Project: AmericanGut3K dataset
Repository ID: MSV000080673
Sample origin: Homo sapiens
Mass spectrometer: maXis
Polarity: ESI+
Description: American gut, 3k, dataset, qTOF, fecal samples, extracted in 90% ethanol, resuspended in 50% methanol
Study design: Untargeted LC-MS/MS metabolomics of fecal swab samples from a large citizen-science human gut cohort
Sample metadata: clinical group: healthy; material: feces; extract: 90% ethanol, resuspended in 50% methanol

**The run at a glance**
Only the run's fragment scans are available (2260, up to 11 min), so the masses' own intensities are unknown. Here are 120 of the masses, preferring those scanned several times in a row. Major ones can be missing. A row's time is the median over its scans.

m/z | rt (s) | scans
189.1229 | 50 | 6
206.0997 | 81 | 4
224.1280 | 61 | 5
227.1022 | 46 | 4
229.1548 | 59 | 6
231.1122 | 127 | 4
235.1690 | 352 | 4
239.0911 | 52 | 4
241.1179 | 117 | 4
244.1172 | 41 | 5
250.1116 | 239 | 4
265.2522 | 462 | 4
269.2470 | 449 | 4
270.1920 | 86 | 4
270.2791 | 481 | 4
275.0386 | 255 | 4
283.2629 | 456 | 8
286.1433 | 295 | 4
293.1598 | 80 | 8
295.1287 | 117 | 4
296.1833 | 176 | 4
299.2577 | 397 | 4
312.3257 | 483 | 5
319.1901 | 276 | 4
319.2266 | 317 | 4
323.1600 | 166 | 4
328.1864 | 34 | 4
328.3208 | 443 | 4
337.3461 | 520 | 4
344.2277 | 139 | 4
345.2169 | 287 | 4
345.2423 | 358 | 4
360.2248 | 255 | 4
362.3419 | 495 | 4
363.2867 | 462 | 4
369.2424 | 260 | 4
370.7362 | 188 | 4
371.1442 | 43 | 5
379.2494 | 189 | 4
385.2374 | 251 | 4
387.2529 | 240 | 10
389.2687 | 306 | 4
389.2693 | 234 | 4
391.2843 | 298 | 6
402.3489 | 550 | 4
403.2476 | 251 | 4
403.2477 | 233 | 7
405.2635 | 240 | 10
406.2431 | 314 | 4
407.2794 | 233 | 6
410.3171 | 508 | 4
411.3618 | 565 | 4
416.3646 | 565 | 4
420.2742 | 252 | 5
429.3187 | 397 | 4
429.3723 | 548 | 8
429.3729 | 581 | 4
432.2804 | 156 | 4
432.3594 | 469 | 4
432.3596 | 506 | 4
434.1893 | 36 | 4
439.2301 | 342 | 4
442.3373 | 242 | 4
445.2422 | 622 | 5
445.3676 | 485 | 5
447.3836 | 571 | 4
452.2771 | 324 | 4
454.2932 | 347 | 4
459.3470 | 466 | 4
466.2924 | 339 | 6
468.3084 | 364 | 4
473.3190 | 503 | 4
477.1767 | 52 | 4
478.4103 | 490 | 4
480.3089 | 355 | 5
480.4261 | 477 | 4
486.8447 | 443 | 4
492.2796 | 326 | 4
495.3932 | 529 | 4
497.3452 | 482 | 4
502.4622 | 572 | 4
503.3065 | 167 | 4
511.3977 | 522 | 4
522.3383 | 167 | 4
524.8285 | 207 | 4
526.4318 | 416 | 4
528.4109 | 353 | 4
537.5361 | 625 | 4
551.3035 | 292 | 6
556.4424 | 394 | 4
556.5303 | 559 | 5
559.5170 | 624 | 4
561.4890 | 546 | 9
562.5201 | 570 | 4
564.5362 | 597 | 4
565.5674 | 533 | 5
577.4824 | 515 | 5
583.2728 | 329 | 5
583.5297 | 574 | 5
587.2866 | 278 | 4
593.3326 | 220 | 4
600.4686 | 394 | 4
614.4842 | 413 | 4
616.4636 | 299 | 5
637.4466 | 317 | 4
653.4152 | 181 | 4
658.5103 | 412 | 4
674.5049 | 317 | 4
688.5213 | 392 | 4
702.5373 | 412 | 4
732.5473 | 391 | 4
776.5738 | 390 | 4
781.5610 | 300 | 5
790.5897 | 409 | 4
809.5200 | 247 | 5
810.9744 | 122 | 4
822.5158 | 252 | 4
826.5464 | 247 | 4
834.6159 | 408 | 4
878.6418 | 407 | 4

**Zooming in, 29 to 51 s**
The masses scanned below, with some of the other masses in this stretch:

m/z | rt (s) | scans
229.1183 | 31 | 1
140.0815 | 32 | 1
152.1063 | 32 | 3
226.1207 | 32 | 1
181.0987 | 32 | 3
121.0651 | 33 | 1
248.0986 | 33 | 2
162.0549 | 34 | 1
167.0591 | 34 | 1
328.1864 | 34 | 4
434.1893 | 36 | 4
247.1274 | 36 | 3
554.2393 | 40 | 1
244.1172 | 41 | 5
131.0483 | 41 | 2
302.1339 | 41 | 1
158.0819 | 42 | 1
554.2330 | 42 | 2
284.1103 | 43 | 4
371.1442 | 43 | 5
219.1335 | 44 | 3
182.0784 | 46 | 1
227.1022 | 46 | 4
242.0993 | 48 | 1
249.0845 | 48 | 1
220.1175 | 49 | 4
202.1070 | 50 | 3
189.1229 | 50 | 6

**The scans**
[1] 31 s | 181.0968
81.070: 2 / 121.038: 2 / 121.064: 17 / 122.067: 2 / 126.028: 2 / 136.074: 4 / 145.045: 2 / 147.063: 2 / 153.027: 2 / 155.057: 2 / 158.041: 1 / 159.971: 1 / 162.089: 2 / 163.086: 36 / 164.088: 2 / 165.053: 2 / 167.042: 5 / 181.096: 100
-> Composition C9H13N2O2+; not identified further.
Annotated peaks: 181.096 precursor; 163.086 C9H11N2O+ loss of H2O; 121.064 C8H9O+ loss of CH4N2O; 81.070 C6H9+ loss of C3H4N2O2

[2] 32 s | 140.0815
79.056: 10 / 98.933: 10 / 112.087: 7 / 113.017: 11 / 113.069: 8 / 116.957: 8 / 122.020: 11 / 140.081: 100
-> Best ion formula, uncertain: C6H10N3O+.

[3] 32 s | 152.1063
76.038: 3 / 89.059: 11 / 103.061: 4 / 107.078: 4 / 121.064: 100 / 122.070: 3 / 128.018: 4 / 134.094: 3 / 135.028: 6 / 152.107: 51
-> Composition C9H14NO+; not identified further. This scan alone may not settle the call.
Annotated peaks: 152.107 precursor; 121.064 C8H9O+ loss of CH5N

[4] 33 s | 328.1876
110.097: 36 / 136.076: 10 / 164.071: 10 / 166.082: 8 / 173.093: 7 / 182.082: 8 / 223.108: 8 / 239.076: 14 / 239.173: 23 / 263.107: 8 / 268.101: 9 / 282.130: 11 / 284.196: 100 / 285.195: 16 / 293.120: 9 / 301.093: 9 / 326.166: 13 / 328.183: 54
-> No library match. Formula: undetermined. Fragments with one fitting formula: 136.076 C8H10NO+, 110.097 C7H12N+.

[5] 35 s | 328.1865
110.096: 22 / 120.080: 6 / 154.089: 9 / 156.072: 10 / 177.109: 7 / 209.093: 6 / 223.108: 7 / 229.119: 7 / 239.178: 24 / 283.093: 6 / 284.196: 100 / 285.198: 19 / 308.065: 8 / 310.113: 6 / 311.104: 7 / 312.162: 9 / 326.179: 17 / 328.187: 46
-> Best ion formula, uncertain: C15H26N3O5+. The call may need more than this one scan.
Annotated peaks: 328.187 precursor; 284.196 C14H26N3O3+ loss of CO2; 223.108 C11H15N2O3+ loss of C4H11NO2; 120.080 C8H10N+; 110.096 C7H12N+

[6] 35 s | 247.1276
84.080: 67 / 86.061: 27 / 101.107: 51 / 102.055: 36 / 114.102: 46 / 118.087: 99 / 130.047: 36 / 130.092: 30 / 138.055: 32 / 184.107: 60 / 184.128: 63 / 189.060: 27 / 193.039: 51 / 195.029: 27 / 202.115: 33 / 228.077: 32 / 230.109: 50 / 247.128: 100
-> Composition C10H19N2O5+; not identified further. This scan alone may not settle the call.

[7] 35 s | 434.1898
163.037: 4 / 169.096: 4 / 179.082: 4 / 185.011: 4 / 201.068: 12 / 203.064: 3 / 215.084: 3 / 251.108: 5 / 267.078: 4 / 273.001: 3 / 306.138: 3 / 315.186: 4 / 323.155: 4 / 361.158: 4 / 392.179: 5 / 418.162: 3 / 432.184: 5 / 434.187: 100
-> Best ion formula, uncertain: C25H28N3O2S+. This scan alone may not settle the call.

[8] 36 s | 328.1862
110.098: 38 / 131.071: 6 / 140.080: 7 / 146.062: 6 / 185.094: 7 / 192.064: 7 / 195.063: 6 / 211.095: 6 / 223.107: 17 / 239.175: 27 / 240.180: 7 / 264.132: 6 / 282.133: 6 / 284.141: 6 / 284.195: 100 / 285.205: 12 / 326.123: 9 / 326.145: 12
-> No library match. Formula: undetermined. Neutral losses: CO2 to 284.195. Fragments with one fitting formula: 131.071 C6H11O3+.

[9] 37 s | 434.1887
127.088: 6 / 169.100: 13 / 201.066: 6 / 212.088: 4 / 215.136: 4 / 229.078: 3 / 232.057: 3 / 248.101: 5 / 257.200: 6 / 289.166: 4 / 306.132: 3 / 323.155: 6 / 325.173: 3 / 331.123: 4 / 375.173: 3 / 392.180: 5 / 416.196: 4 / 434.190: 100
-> Best ion formula, uncertain: C25H28N3O2S+. This scan alone may not settle the call.

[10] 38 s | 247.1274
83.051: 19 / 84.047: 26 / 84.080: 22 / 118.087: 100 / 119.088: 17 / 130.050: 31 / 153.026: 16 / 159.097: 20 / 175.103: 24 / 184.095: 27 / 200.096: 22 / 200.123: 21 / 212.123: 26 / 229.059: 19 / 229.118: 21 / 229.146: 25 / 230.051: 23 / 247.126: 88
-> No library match. Formula: undetermined. Neutral losses: H2O to 229.118. Fragments with one fitting formula: 130.050 C5H8NO3+, 118.087 C5H12NO2+, 84.080 C5H10N+.

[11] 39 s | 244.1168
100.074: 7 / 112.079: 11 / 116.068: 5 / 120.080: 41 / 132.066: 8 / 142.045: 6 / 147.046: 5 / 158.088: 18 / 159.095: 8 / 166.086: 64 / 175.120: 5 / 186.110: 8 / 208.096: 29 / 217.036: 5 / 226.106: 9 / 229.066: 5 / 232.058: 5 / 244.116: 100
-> Best ion formula, uncertain: C11H18NO5+. This scan alone may not settle the call.
Annotated peaks: 244.116 precursor; 208.096 C11H14NO3+ loss of 2 H2O; 166.086 C9H12NO2+ loss of C2H6O3; 132.066 C5H10NO3+ loss of C6H8O2; 120.080 C8H10N+ loss of C3H8O5

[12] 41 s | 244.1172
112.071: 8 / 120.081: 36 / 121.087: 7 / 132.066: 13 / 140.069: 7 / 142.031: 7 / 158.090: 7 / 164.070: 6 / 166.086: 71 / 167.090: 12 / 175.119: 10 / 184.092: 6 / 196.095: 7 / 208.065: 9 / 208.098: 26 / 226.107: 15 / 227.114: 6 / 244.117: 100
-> Best ion formula, uncertain: C11H18NO5+.
Annotated peaks: 244.117 precursor; 226.107 C11H16NO4+ loss of H2O; 166.086 C9H12NO2+ loss of C2H6O3; 164.070 C9H10NO2+; 132.066 C5H10NO3+ loss of C6H8O2; 120.081 C8H10N+ loss of C3H8O5

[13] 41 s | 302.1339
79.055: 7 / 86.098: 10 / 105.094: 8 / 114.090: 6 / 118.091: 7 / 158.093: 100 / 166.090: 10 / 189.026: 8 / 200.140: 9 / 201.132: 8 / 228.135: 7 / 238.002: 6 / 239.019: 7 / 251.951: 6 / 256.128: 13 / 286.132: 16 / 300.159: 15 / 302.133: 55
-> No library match. Candidate ion formulas, none certain: C12H20N3O6+ 0.10. Neutral losses: CH2O2 to 256.128. Fragments with one fitting formula: 79.055 C6H7+.

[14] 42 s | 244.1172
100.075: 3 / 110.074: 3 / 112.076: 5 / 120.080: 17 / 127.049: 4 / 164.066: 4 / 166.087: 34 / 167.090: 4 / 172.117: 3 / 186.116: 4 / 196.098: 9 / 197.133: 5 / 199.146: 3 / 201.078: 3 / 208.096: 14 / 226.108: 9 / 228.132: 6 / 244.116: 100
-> Best ion formula, uncertain: C11H18NO5+.
Annotated peaks: 244.116 precursor; 226.108 C11H16NO4+ loss of H2O; 208.096 C11H14NO3+ loss of 2 H2O; 166.087 C9H12NO2+ loss of C2H6O3; 120.080 C8H10N+ loss of C3H8O5; 112.076 C6H10NO+ loss of C5H8O4; 100.075 C5H10NO+ loss of C6H8O4

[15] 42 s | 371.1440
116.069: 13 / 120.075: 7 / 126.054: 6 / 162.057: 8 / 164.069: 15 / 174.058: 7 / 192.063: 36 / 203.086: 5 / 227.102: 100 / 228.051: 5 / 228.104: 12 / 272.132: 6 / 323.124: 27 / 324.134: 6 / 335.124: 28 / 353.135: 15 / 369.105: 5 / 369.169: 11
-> Composition C16H23N2O8+; not identified further. This scan alone may not settle the call.
Annotated peaks: 353.135 C16H21N2O7+ loss of H2O; 335.124 C16H19N2O6+ loss of 2 H2O; 323.124 C15H19N2O6+ loss of CH4O2; 227.102 C10H15N2O4+ loss of C6H8O4; 164.069 C9H10NO2+; 126.054 C6H8NO2+

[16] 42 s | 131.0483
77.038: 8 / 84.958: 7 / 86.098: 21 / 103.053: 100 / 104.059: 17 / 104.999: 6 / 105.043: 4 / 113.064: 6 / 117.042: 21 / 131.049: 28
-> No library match. Formula: undetermined. Neutral losses: CO to 103.053. Fragments with one fitting formula: 77.038 C6H5+.

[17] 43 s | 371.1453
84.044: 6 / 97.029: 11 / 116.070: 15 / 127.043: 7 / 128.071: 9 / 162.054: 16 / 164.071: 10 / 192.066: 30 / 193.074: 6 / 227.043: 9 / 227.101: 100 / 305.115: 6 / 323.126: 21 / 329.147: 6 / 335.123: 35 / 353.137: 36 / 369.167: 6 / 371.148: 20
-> Composition C16H23N2O8+; not identified further. This scan alone may not settle the call.
Annotated peaks: 371.148 precursor; 335.123 C16H19N2O6+ loss of 2 H2O; 227.101 C10H15N2O4+ loss of C6H8O4; 192.066 C10H10NO3+ loss of C6H13NO5; 164.071 C9H10NO2+; 162.054 C9H8NO2+; 128.071 C6H10NO2+; 116.070 C5H10NO2+; 97.029 C5H5O2+; 84.044 C4H6NO+

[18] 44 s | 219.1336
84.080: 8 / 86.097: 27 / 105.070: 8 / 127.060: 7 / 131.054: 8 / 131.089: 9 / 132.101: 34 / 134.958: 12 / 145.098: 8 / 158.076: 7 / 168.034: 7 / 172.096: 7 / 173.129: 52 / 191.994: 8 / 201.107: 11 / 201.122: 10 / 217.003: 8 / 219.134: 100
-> C9H19N2O4+; most likely C9H18N2O4 as [M+H]+. No structure assigned. Class: Carboxylic acids and derivatives.
Annotated peaks: 219.134 precursor; 173.129 C8H17N2O2+ loss of CH2O2; 172.096 C8H14NO3+ loss of CH5NO; 145.098 C6H13N2O2+ loss of C3H6O2; 132.101 C6H14NO2+ loss of C3H5NO2; 105.070 C8H9+; 86.097 C5H12N+ loss of C4H7NO4; 84.080 C5H10N+ loss of C4H9NO4
Possible structures for C9H18N2O4 [M+H]+ (probability): 0.07 Serylleucine, CC(C)CC(NC(=O)C(N)CO)C(=O)O; 0.06 CC(C)CC(NC(=O)C(O)CN)C(=O)O; 0.87 other

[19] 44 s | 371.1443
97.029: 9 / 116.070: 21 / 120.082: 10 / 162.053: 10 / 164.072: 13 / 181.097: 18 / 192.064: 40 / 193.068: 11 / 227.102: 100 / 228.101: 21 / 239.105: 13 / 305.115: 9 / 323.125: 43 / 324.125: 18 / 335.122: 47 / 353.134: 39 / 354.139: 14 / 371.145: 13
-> Composition C16H23N2O8+; not identified further. Class: Carboxylic acids and derivatives. This scan alone may not settle the call.
Annotated peaks: 371.145 precursor; 353.134 C16H21N2O7+ loss of H2O; 335.122 C16H19N2O6+ loss of 2 H2O; 228.101 C14H14NO2+; 227.102 C10H15N2O4+ loss of C6H8O4; 181.097 C9H13N2O2+ loss of C7H10O6; 116.070 C5H10NO2+; 97.029 C5H5O2+

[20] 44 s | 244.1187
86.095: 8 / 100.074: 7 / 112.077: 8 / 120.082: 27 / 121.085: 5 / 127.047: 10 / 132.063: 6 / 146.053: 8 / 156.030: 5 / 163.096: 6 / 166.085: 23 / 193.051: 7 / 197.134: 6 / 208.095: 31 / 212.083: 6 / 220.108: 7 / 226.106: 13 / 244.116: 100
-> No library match. Formula: undetermined. Neutral losses: C5H8O4 to 112.077.

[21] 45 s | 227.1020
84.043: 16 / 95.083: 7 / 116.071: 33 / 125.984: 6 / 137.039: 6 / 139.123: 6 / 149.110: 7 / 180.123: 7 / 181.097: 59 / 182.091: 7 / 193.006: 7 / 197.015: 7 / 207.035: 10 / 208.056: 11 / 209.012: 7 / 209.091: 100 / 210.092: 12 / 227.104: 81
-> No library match. Formula: undetermined. Neutral losses: H2O to 209.091, CH2O2 to 181.097. Fragments with one fitting formula: 139.123 C8H15N2+.

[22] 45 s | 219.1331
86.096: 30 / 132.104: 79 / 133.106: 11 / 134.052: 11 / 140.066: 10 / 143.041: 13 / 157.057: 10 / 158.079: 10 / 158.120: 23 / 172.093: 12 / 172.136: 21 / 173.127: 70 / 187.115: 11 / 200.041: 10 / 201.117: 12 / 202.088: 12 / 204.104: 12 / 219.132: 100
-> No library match. Formula: undetermined. Neutral losses: CH2O2 to 173.127. Fragments with one fitting formula: 86.096 C5H12N+.

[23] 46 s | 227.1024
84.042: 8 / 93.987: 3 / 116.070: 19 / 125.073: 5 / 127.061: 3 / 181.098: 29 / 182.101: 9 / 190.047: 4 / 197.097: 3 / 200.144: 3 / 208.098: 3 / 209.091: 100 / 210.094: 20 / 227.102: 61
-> C10H15N2O4+; most likely C10H14N2O4 as [M+H]+. No structure assigned. This scan alone may not settle the call.
Annotated peaks: 227.102 precursor; 209.091 C10H13N2O3+ loss of H2O; 116.070 C5H10NO2+ loss of C5H5NO2

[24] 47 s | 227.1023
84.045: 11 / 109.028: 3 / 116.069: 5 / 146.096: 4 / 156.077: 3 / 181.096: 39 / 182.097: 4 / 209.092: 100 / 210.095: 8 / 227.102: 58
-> C10H15N2O4+; most likely C10H14N2O4 as [M+H]+. No structure assigned. Class: Carboxylic acids and derivatives.
Annotated peaks: 227.102 precursor; 209.092 C10H13N2O3+ loss of H2O; 181.096 C9H13N2O2+ loss of CH2O2; 84.045 C4H6NO+ loss of C6H9NO3
Possible structures for C10H14N2O4 [M+H]+ (probability): 0.36 Cyclo(Pro-Glu), O=C(O)CCC1NC(=O)C2CCCN2C1=O; 0.03 PyroGlu-Pro, O=C1CCC(C(=O)N2CCCC2C(=O)O)N1; 0.61 other

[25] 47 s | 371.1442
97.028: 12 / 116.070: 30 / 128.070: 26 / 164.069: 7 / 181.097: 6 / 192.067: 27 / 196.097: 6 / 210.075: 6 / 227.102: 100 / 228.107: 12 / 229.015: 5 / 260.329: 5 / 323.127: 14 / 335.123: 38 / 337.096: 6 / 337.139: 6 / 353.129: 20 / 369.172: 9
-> Best ion formula, uncertain: C16H23N2O8+.
Annotated peaks: 335.123 C16H19N2O6+ loss of 2 H2O; 227.102 C10H15N2O4+ loss of C6H8O4; 210.075 C10H12NO4+ loss of C6H11NO4; 192.067 C13H8N2+•; 181.097 C9H13N2O2+ loss of C7H10O6; 128.070 C6H10NO2+; 116.070 C5H10NO2+; 97.028 C5H5O2+

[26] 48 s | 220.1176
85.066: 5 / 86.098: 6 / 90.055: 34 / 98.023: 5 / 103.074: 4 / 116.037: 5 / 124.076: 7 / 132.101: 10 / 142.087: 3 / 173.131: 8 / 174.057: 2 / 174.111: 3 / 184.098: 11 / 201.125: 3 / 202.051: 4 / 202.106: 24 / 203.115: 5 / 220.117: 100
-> [M+H]+ of C9H17NO5, probably pantothenic acid, CC(C)(CO)C(O)C(=O)NCCC(=O)O. Class: Organooxygen compounds.
Annotated peaks: 220.117 precursor; 202.106 C9H16NO4+ loss of H2O; 174.111 C8H16NO3+ loss of CH2O2; 142.087 C7H12NO2+ loss of C2H6O3; 132.101 C6H14NO2+ loss of C3H4O3; 124.076 C7H10NO+; 103.074 C5H11O2+ loss of C4H7NO3; 98.023 C4H4NO2+; 90.055 C3H8NO2+ loss of C6H10O3; 85.066 C5H9O+ loss of C4H9NO4
Possible structures for C9H17NO5 [M+H]+ (probability): 0.88 pantothenic acid, CC(C)(CO)C(O)C(=O)NCCC(=O)O; 0.12 other

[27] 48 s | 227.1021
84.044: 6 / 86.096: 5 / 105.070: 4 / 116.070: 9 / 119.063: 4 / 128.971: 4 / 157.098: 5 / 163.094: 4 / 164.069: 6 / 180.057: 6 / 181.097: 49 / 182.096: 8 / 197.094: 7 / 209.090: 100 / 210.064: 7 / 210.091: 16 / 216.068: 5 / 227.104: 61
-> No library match. Formula: undetermined. Neutral losses: H2O to 209.090, CH2O2 to 181.097. Fragments with one fitting formula: 116.070 C5H10NO2+, 84.044 C4H6NO+.

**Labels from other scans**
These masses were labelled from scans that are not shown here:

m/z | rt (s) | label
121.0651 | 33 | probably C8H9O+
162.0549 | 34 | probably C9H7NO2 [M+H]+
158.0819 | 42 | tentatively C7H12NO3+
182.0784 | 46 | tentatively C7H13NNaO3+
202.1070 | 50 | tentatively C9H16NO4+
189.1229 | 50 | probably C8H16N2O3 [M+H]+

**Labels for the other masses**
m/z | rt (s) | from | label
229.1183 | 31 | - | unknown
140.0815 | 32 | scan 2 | tentatively C6H10N3O+
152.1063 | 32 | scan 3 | probably C9H14NO+
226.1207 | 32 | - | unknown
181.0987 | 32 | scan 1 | C9H13N2O2+
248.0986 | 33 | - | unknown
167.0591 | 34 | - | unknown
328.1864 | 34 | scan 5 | tentatively C15H26N3O5+
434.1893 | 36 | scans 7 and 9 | tentatively C25H28N3O2S+
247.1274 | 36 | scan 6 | probably C10H19N2O5+
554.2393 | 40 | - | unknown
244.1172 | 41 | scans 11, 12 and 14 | tentatively C11H18NO5+
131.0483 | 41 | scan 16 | unknown
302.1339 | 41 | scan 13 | unknown
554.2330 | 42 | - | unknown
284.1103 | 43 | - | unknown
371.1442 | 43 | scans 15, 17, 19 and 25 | probably C16H23N2O8+
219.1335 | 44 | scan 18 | probably C9H18N2O4 [M+H]+
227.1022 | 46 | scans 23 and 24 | probably C10H14N2O4 [M+H]+
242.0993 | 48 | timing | probably [M+Na]+ of the molecule that gives 220.1175 (likely pantothenic acid)
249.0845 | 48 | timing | probably [M+Na]+ of the molecule that gives 227.1022 (C10H14N2O4)
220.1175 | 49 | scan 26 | likely pantothenic acid, C9H17NO5 [M+H]+

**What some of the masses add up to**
- At 46 s, 2 masses probably come from one molecule, C10H14N2O4: 227.1022 [M+H]+ and 249.0845 [M+Na]+.
- At 49 s, 2 masses probably come from one molecule, likely pantothenic acid (C9H17NO5): 220.1175 [M+H]+ and 242.0993 [M+Na]+.